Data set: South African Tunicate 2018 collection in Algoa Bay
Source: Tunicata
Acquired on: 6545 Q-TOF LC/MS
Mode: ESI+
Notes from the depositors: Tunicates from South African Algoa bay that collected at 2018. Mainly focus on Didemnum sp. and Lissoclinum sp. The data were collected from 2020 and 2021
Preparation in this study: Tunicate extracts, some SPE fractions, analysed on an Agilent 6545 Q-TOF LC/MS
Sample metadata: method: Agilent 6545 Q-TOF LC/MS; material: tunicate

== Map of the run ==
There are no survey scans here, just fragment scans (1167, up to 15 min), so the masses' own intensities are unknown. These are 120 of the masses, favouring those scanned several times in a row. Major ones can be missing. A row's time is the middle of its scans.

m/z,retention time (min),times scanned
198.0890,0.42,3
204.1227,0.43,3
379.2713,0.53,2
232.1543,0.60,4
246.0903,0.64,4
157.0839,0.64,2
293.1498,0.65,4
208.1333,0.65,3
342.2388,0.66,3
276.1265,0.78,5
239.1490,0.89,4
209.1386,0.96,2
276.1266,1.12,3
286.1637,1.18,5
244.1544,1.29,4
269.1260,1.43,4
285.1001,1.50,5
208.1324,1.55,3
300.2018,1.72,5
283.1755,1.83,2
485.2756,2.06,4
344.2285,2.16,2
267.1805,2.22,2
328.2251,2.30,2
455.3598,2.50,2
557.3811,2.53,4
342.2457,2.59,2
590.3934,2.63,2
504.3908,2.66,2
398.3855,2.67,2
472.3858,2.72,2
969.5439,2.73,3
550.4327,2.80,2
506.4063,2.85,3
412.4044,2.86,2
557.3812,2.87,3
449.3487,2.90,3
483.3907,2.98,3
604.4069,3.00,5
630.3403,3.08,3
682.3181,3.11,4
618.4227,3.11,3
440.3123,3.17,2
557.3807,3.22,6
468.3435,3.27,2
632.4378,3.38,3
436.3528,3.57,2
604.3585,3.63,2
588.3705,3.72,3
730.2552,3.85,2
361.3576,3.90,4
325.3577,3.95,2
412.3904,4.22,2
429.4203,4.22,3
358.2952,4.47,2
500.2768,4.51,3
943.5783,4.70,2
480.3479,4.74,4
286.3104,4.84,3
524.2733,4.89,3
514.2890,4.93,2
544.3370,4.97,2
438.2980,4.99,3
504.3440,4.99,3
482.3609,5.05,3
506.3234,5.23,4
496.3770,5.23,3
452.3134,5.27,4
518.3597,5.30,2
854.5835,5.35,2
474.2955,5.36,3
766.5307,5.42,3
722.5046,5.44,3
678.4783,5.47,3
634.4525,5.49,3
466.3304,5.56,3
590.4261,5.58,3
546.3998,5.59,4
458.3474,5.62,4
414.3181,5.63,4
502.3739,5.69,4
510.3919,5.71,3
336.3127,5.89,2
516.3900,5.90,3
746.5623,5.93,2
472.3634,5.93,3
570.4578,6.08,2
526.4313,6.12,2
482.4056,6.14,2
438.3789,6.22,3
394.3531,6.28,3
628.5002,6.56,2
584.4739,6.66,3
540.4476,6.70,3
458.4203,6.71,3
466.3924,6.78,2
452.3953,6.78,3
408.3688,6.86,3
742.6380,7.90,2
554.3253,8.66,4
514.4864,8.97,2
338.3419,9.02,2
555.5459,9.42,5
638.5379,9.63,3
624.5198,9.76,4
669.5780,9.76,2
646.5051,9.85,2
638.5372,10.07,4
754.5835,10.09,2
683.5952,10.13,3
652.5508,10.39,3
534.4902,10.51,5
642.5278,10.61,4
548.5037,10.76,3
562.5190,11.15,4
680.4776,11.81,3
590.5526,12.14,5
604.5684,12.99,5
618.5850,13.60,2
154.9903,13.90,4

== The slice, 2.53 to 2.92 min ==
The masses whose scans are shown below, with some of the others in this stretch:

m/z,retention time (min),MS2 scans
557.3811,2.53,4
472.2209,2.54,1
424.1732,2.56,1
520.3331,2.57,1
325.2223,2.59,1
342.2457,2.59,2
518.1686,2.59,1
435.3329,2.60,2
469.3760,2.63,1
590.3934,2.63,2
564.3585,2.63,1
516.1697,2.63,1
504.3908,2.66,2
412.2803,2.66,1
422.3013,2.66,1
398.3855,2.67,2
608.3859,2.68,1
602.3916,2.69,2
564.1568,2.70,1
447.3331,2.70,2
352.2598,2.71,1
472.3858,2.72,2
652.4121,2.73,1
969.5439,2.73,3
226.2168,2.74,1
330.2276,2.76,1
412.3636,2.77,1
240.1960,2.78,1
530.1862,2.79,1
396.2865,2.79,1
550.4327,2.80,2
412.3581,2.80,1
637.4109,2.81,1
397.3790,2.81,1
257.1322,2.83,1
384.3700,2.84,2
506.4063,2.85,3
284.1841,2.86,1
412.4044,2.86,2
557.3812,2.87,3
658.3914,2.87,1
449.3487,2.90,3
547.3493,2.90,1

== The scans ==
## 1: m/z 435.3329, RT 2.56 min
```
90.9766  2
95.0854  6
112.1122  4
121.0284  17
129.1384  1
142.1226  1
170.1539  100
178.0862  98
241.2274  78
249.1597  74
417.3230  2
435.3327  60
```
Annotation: Ion C24H43N4O3+, likely [M+H]+ of C24H42N4O3; structure open.
Peak formulas, by exact mass:
m/z 435.3327 precursor
m/z 249.1597 C14H21N2O2+
m/z 241.2274 C14H29N2O+
m/z 178.0862 C10H12NO2+
m/z 170.1539 C10H20NO+
m/z 121.0284 C7H5O2+
m/z 112.1122 C7H14N+
m/z 95.0854 C7H11+
Ranked candidates for C24H42N4O3 [M+H]+:
CCCCCCC(=O)NCCCNCCCCNCCCNC(=O)c1ccc(O)cc1 (in silico): 0.21
none of these: 0.79

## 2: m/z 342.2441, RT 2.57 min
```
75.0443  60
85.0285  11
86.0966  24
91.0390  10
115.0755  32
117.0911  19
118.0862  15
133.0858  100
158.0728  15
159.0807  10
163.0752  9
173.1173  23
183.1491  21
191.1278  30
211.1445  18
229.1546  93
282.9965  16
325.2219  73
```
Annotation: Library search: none. Formula: undetermined. By mass alone: 118.0862 C5H12NO2+, 117.0911 C6H13O2+, 115.0755 C6H11O2+, 91.0390 C3H7O3+, 86.0966 C5H12N+, 85.0285 C4H5O2+, 75.0443 C3H7O2+.

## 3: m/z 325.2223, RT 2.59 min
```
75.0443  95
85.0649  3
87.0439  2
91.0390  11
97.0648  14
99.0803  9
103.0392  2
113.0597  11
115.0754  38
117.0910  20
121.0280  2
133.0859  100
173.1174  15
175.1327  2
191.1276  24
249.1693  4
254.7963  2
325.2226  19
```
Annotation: Ion C15H33O7+, likely [M+H]+ of C15H32O7; structure open.
Peak formulas, by exact mass:
m/z 325.2226 precursor
m/z 249.1693 C12H25O5+
m/z 191.1276 C9H19O4+
m/z 173.1174 C9H17O3+
m/z 133.0859 C6H13O3+
m/z 117.0910 C6H13O2+
m/z 115.0754 C6H11O2+
m/z 113.0597 C6H9O2+
m/z 99.0803 C6H11O+
m/z 97.0648 C6H9O+
m/z 91.0390 C3H7O3+
m/z 75.0443 C3H7O2+
Ranked candidates for C15H32O7 [M+H]+:
CC(O)COCC(COCC(C)OCC(C)O)OCC(C)O: 0.12
CC(O)COC(C)COCC(O)COC(C)COC(C)CO: 0.05
none of these: 0.83

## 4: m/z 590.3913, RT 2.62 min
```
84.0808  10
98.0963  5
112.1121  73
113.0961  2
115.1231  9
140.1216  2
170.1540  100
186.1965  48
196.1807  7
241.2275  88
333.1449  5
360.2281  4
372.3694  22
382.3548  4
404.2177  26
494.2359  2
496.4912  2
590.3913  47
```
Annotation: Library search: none. Candidate ion formulas, none certain: C31H52N5O6+, score 0.15. By mass alone: 170.1540 C10H20NO+, 115.1231 C6H15N2+, 112.1121 C7H14N+, 98.0963 C6H12N+, 84.0808 C5H10N+.

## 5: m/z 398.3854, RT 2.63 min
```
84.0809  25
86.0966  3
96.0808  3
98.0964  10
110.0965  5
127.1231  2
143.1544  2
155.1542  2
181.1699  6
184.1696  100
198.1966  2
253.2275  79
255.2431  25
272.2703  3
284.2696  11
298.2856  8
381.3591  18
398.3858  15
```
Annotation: Ion C22H48N5O+, likely [M+H]+ of C22H47N5O; structure open.
Peak formulas, by exact mass:
m/z 398.3858 precursor
m/z 381.3591 C22H45N4O+
m/z 298.2856 C17H36N3O+
m/z 284.2696 C16H34N3O+
m/z 255.2431 C15H31N2O+
m/z 253.2275 C15H29N2O+
m/z 184.1696 C11H22NO+
m/z 181.1699 C11H21N2+
m/z 110.0965 C7H12N+
m/z 98.0964 C6H12N+
m/z 84.0809 C5H10N+

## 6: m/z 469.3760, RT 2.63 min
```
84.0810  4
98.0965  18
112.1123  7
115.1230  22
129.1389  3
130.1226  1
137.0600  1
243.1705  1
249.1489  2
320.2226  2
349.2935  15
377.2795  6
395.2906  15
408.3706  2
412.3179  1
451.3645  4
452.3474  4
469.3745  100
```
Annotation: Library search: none. Candidate ion formulas, none certain: C25H49N4O4+, score 0.86. If right, neutral C25H48N4O4, [M+H]+. If C25H49N4O4+: fragment formulas: 452.3474 C25H46N3O4+, 451.3645 C25H47N4O3+, 412.3179 C22H42N3O4+, 395.2906 C22H39N2O4+, 377.2795 C22H37N2O3+, 249.1489 C15H21O3+, 243.1705 C12H23N2O3+, 137.0600 C8H9O2+, 130.1226 C7H16NO+, 129.1389 C7H17N2+, 115.1230 C6H15N2+, 112.1123 C7H14N+, 98.0965 C6H12N+, 84.0810 C5H10N+. Precursor loses H2O to 451.3645.

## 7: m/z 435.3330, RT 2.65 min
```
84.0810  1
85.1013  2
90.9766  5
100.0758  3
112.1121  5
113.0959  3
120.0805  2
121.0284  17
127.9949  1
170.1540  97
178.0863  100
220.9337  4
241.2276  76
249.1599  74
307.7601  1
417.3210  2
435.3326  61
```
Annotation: Ion C24H43N4O3+, likely [M+H]+ of C24H42N4O3; structure open.
Peak formulas, by exact mass:
m/z 435.3326 precursor
m/z 249.1599 C14H21N2O2+
m/z 241.2276 C14H29N2O+
m/z 178.0863 C10H12NO2+
m/z 170.1540 C10H20NO+
m/z 121.0284 C7H5O2+
m/z 112.1121 C7H14N+
Ranked candidates for C24H42N4O3 [M+H]+:
CCCCCCC(=O)NCCCNCCCCNCCCNC(=O)c1ccc(O)cc1 (in silico): 0.21
none of these: 0.79

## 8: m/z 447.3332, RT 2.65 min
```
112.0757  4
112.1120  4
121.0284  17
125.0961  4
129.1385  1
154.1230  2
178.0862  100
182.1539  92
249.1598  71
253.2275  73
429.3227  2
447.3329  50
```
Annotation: Ion C25H43N4O3+, likely [M+H]+ of C25H42N4O3; structure open.
Peak formulas, by exact mass:
m/z 447.3329 precursor
m/z 253.2275 C15H29N2O+
m/z 249.1598 C14H21N2O2+
m/z 182.1539 C11H20NO+
m/z 178.0862 C10H12NO2+
m/z 121.0284 C7H5O2+
m/z 112.1120 C7H14N+
m/z 112.0757 C6H10NO+
Ranked candidates for C25H42N4O3 [M+H]+:
CCC=CCCCC(=O)NCCCNCCCCNCCCNC(=O)c1ccc(O)cc1 (in silico): 0.12
none of these: 0.88

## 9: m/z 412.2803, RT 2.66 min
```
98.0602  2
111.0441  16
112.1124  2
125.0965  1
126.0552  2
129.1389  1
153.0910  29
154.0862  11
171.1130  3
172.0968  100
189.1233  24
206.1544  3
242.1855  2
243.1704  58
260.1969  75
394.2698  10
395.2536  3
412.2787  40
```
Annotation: Ion C21H38N3O5+, likely [M+H]+ of C21H37N3O5; structure open.
Peak formulas, by exact mass:
m/z 412.2787 precursor
m/z 394.2698 C21H36N3O4+
m/z 260.1969 C12H26N3O3+
m/z 243.1704 C12H23N2O3+
m/z 189.1233 C8H17N2O3+
m/z 172.0968 C8H14NO3+
m/z 154.0862 C8H12NO2+
m/z 153.0910 C9H13O2+
m/z 111.0441 C6H7O2+

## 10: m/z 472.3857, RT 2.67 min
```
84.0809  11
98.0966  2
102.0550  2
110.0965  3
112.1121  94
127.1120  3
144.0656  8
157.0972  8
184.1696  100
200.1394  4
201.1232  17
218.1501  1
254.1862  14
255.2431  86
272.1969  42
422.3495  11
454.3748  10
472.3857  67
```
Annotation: Ion C24H50N5O4+, likely [M+H]+ of C24H49N5O4; structure open.
Peak formulas, by exact mass:
m/z 472.3857 precursor
m/z 454.3748 C24H48N5O3+
m/z 422.3495 C23H44N5O2+
m/z 272.1969 C13H26N3O3+
m/z 255.2431 C15H31N2O+
m/z 254.1862 C13H24N3O2+
m/z 201.1232 C9H17N2O3+
m/z 200.1394 C9H18N3O2+
m/z 184.1696 C11H22NO+
m/z 157.0972 C7H13N2O2+
m/z 144.0656 C6H10NO3+
m/z 112.1121 C7H14N+
m/z 84.0809 C5H10N+

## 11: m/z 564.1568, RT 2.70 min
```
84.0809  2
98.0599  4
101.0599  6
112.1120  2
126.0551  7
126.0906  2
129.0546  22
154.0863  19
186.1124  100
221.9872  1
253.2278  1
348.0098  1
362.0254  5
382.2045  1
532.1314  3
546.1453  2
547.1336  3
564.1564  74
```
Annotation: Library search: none. Formula: undetermined. By mass alone: 154.0863 C8H12NO2+, 129.0546 C6H9O3+, 126.0551 C6H8NO2+, 101.0599 C5H9O2+.

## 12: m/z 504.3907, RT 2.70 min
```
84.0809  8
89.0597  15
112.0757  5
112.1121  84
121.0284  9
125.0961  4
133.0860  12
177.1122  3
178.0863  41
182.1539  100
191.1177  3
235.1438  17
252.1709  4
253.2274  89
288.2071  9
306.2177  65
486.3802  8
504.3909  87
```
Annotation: Ion C28H50N5O3+, likely [M+H]+ of C28H49N5O3; structure open. Class: Benzene and substituted derivatives.
Peak formulas, by exact mass:
m/z 504.3909 precursor
m/z 486.3802 C28H48N5O2+
m/z 306.2177 C17H28N3O2+
m/z 288.2071 C17H26N3O+
m/z 253.2274 C15H29N2O+
m/z 252.1709 C13H22N3O2+
m/z 235.1438 C13H19N2O2+
m/z 182.1539 C11H20NO+
m/z 178.0863 C10H12NO2+
m/z 125.0961 C8H13O+
m/z 121.0284 C7H5O2+
m/z 112.1121 C7H14N+
m/z 112.0757 C6H10NO+
m/z 84.0809 C5H10N+

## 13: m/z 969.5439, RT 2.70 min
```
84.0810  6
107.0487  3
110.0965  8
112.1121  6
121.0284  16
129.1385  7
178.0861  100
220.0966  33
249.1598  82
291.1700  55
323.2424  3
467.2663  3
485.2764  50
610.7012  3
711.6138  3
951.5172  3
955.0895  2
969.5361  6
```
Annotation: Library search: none. Formula: undetermined. By mass alone: 129.1385 C7H17N2+, 112.1121 C7H14N+, 110.0965 C7H12N+, 84.0810 C5H10N+.

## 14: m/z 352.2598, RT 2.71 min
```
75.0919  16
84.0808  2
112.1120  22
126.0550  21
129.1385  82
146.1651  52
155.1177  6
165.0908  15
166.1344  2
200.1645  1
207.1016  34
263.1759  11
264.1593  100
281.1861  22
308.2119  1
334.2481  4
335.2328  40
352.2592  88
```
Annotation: Ion C19H34N3O3+, likely [M+H]+ of C19H33N3O3; structure open.
Peak formulas, by exact mass:
m/z 352.2592 precursor
m/z 335.2328 C19H31N2O3+
m/z 281.1861 C15H25N2O3+
m/z 264.1593 C15H22NO3+
m/z 263.1759 C15H23N2O2+
m/z 207.1016 C12H15O3+
m/z 165.0908 C10H13O2+
m/z 155.1177 C8H15N2O+
m/z 146.1651 C7H20N3+
m/z 129.1385 C7H17N2+
m/z 126.0550 C6H8NO2+
m/z 112.1120 C7H14N+
m/z 75.0919 C3H11N2+

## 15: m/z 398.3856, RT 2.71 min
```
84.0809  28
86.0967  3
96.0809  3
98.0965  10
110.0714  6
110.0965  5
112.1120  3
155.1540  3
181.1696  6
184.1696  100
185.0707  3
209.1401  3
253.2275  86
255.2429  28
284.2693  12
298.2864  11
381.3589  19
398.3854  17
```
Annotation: Ion C22H48N5O+, likely [M+H]+ of C22H47N5O; structure open.
Peak formulas, by exact mass:
m/z 398.3854 precursor
m/z 381.3589 C22H45N4O+
m/z 298.2864 C17H36N3O+
m/z 284.2693 C16H34N3O+
m/z 255.2429 C15H31N2O+
m/z 253.2275 C15H29N2O+
m/z 184.1696 C11H22NO+
m/z 181.1696 C11H21N2+
m/z 110.0965 C7H12N+
m/z 110.0714 C5H8N3+
m/z 98.0965 C6H12N+
m/z 84.0809 C5H10N+

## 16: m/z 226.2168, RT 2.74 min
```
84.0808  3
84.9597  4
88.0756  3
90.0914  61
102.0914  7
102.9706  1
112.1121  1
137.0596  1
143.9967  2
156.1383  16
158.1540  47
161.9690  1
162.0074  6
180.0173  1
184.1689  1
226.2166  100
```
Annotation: The ion is C14H28NO+.
Peak formulas, by exact mass:
m/z 226.2166 precursor
m/z 158.1540 C9H20NO+
m/z 156.1383 C9H18NO+
m/z 102.0914 C5H12NO+
m/z 90.0914 C4H12NO+
m/z 88.0756 C4H10NO+
m/z 84.0808 C5H10N+

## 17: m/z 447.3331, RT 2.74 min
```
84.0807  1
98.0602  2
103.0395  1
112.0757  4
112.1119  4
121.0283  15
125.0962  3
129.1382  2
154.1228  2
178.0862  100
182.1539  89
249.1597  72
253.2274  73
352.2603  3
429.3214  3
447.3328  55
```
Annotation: Ion C25H43N4O3+, likely [M+H]+ of C25H42N4O3; structure open.
Peak formulas, by exact mass:
m/z 447.3328 precursor
m/z 253.2274 C15H29N2O+
m/z 249.1597 C14H21N2O2+
m/z 182.1539 C11H20NO+
m/z 178.0862 C10H12NO2+
m/z 121.0283 C7H5O2+
m/z 112.1119 C7H14N+
m/z 112.0757 C6H10NO+
Ranked candidates for C25H42N4O3 [M+H]+:
CCC=CCCCC(=O)NCCCNCCCCNCCCNC(=O)c1ccc(O)cc1 (in silico): 0.12
none of these: 0.88

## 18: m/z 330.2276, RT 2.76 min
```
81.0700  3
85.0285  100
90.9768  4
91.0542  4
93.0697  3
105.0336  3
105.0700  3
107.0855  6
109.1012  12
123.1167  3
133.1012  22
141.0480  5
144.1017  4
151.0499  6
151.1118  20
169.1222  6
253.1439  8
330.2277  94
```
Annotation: CAR 10:1;O, C17H31NO5, [M+H]+; acylcarnitine by its class-specific fragments. The places of the oxygens and of any double bond are not determined.
Peak formulas, by exact mass:
m/z 330.2277 precursor
m/z 253.1439 C14H21O4+
m/z 169.1222 C10H17O2+
m/z 151.1118 C10H15O+
m/z 144.1017 C7H14NO2+
m/z 133.1012 C10H13+
m/z 109.1012 C8H13+
m/z 107.0855 C8H11+
m/z 85.0285 C4H5O2+

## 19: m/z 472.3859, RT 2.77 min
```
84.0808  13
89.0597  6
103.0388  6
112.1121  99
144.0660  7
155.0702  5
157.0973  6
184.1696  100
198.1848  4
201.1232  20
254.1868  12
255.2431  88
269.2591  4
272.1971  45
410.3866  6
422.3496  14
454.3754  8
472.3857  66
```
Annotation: Ion C24H50N5O4+, likely [M+H]+ of C24H49N5O4; structure open.
Peak formulas, by exact mass:
m/z 472.3857 precursor
m/z 454.3754 C24H48N5O3+
m/z 422.3496 C23H44N5O2+
m/z 410.3866 C23H48N5O+
m/z 272.1971 C13H26N3O3+
m/z 255.2431 C15H31N2O+
m/z 254.1868 C13H24N3O2+
m/z 201.1232 C9H17N2O3+
m/z 198.1848 C12H24NO+
m/z 184.1696 C11H22NO+
m/z 157.0973 C7H13N2O2+
m/z 155.0702 C8H11O3+
m/z 144.0660 C6H10NO3+
m/z 112.1121 C7H14N+
m/z 103.0388 C4H7O3+
m/z 84.0808 C5H10N+

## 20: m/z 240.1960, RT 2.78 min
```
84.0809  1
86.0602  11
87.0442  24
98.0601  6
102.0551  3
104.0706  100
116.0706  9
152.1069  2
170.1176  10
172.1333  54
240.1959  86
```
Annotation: Ion C14H26NO2+, likely [M+H]+ of C14H25NO2; structure open.
Peak formulas, by exact mass:
m/z 240.1959 precursor
m/z 172.1333 C9H18NO2+
m/z 170.1176 C9H16NO2+
m/z 116.0706 C5H10NO2+
m/z 104.0706 C4H10NO2+
m/z 98.0601 C5H8NO+
m/z 87.0442 C4H7O2+
m/z 86.0602 C4H8NO+
Ranked candidates for C14H25NO2 [M+H]+:
CC(C)=CCN(CC=C(C)C)CCCC(=O)O (in silico): 0.11
none of these: 0.89

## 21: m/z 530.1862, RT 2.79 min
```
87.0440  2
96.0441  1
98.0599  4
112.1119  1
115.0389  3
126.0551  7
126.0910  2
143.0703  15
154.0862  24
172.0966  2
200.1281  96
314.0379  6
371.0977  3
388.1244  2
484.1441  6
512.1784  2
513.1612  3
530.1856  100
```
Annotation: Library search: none. Candidate ion formulas, none certain: C23H32NO13+, score 0.89. If C23H32NO13+: fragment formulas: 484.1441 C21H26NO12+, 200.1281 C10H18NO3+, 154.0862 C8H12NO2+, 143.0703 C7H11O3+, 126.0551 C6H8NO2+, 98.0599 C5H8NO+.

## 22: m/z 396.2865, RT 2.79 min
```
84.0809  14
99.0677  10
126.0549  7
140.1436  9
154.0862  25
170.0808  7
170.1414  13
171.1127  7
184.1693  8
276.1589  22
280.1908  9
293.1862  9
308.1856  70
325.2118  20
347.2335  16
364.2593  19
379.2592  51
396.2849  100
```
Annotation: The ion is C21H38N3O4+.
Peak formulas, by exact mass:
m/z 396.2849 precursor
m/z 379.2592 C21H35N2O4+
m/z 364.2593 C20H34N3O3+
m/z 347.2335 C20H31N2O3+
m/z 325.2118 C17H29N2O4+
m/z 308.1856 C17H26NO4+
m/z 293.1862 C16H25N2O3+
m/z 280.1908 C16H26NO3+
m/z 184.1693 C11H22NO+
m/z 171.1127 C8H15N2O2+
m/z 170.0808 C8H12NO3+
m/z 154.0862 C8H12NO2+
m/z 140.1436 C9H18N+
m/z 126.0549 C6H8NO2+
m/z 84.0809 C5H10N+

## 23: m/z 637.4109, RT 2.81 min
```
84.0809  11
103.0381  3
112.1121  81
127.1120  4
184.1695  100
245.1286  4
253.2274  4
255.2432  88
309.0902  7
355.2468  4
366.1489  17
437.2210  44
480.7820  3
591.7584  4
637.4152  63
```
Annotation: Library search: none. Formula: undetermined. By mass alone: 112.1121 C7H14N+, 84.0809 C5H10N+.

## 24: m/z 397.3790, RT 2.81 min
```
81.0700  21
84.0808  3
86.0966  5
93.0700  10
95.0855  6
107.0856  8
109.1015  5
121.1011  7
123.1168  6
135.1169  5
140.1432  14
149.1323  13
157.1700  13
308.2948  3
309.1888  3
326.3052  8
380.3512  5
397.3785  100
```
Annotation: Ion C24H49N2O2+, likely [M+H]+ of C24H48N2O2; structure open.
Peak formulas, by exact mass:
m/z 397.3785 precursor
m/z 380.3512 C24H46NO2+
m/z 326.3052 C20H40NO2+
m/z 308.2948 C20H38NO+
m/z 157.1700 C9H21N2+
m/z 149.1323 C11H17+
m/z 140.1432 C9H18N+
m/z 135.1169 C10H15+
m/z 123.1168 C9H15+
m/z 121.1011 C9H13+
m/z 109.1015 C8H13+
m/z 107.0856 C8H11+
m/z 95.0855 C7H11+
m/z 93.0700 C7H9+
m/z 86.0966 C5H12N+
m/z 84.0808 C5H10N+
m/z 81.0700 C6H9+

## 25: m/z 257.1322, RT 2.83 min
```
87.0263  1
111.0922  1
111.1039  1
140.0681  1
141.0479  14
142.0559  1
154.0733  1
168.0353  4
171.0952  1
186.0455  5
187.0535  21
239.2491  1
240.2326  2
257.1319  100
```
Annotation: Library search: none. Candidate ion formulas, none certain: C12H21N2O2S+, score 0.57. If right, neutral C12H20N2O2S, [M+H]+. If C12H21N2O2S+: fragments: 187.0535 C7H11N2O2S+, 141.0479 C6H9N2S+.

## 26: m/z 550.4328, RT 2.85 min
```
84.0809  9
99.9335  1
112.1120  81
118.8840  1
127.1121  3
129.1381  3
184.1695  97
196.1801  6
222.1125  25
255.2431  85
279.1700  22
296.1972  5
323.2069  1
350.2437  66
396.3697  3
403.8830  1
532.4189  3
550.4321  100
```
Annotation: Tentative composition C30H56N5O4+.
Peak formulas, by exact mass:
m/z 550.4321 precursor
m/z 350.2437 C19H32N3O3+
m/z 296.1972 C15H26N3O3+
m/z 279.1700 C15H23N2O3+
m/z 255.2431 C15H31N2O+
m/z 222.1125 C12H16NO3+
m/z 196.1801 C11H22N3+
m/z 184.1695 C11H22NO+
m/z 112.1120 C7H14N+
m/z 84.0809 C5H10N+

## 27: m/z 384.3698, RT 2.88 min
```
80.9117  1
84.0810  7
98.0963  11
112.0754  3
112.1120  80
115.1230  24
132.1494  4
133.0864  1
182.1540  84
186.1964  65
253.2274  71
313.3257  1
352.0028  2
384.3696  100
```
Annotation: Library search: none. Candidate ion formulas, none certain: C21H46N5O+, score 0.16. By mass alone: 115.1230 C6H15N2+, 112.1120 C7H14N+, 98.0963 C6H12N+, 84.0810 C5H10N+.

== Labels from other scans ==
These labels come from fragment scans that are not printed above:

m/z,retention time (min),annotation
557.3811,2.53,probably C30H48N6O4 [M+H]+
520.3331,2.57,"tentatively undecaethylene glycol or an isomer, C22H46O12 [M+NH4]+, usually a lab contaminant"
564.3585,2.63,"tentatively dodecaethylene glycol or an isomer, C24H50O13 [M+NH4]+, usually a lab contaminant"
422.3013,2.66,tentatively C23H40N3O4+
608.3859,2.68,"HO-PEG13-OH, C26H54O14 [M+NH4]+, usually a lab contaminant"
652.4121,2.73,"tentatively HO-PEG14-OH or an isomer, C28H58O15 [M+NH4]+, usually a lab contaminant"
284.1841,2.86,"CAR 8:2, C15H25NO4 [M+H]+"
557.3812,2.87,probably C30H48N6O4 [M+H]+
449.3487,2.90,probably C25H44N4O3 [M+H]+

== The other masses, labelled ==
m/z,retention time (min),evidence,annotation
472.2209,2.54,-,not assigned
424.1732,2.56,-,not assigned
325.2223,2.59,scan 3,probably C15H32O7 [M+H]+
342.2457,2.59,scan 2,not assigned
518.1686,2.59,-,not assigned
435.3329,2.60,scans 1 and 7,probably C24H42N4O3 [M+H]+
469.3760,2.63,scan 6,not assigned
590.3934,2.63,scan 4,not assigned
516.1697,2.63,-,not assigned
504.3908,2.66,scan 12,probably C28H49N5O3 [M+H]+
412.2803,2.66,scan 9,probably C21H37N3O5 [M+H]+
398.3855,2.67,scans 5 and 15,probably C22H47N5O [M+H]+
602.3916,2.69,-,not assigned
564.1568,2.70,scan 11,not assigned
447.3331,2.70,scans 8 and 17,probably C25H42N4O3 [M+H]+
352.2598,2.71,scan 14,probably C19H33N3O3 [M+H]+
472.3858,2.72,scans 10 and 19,probably C24H49N5O4 [M+H]+
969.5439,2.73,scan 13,not assigned
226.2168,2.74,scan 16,C14H28NO+
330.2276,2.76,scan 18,"CAR 10:1;O, C17H31NO5 [M+H]+"
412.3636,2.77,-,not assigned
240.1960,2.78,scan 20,probably C14H25NO2 [M+H]+
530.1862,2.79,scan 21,not assigned
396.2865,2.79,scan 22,C21H38N3O4+
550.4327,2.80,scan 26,tentatively C30H56N5O4+
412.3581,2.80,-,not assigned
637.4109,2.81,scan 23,not assigned
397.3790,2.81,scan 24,probably C24H48N2O2 [M+H]+
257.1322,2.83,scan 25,not assigned
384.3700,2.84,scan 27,not assigned
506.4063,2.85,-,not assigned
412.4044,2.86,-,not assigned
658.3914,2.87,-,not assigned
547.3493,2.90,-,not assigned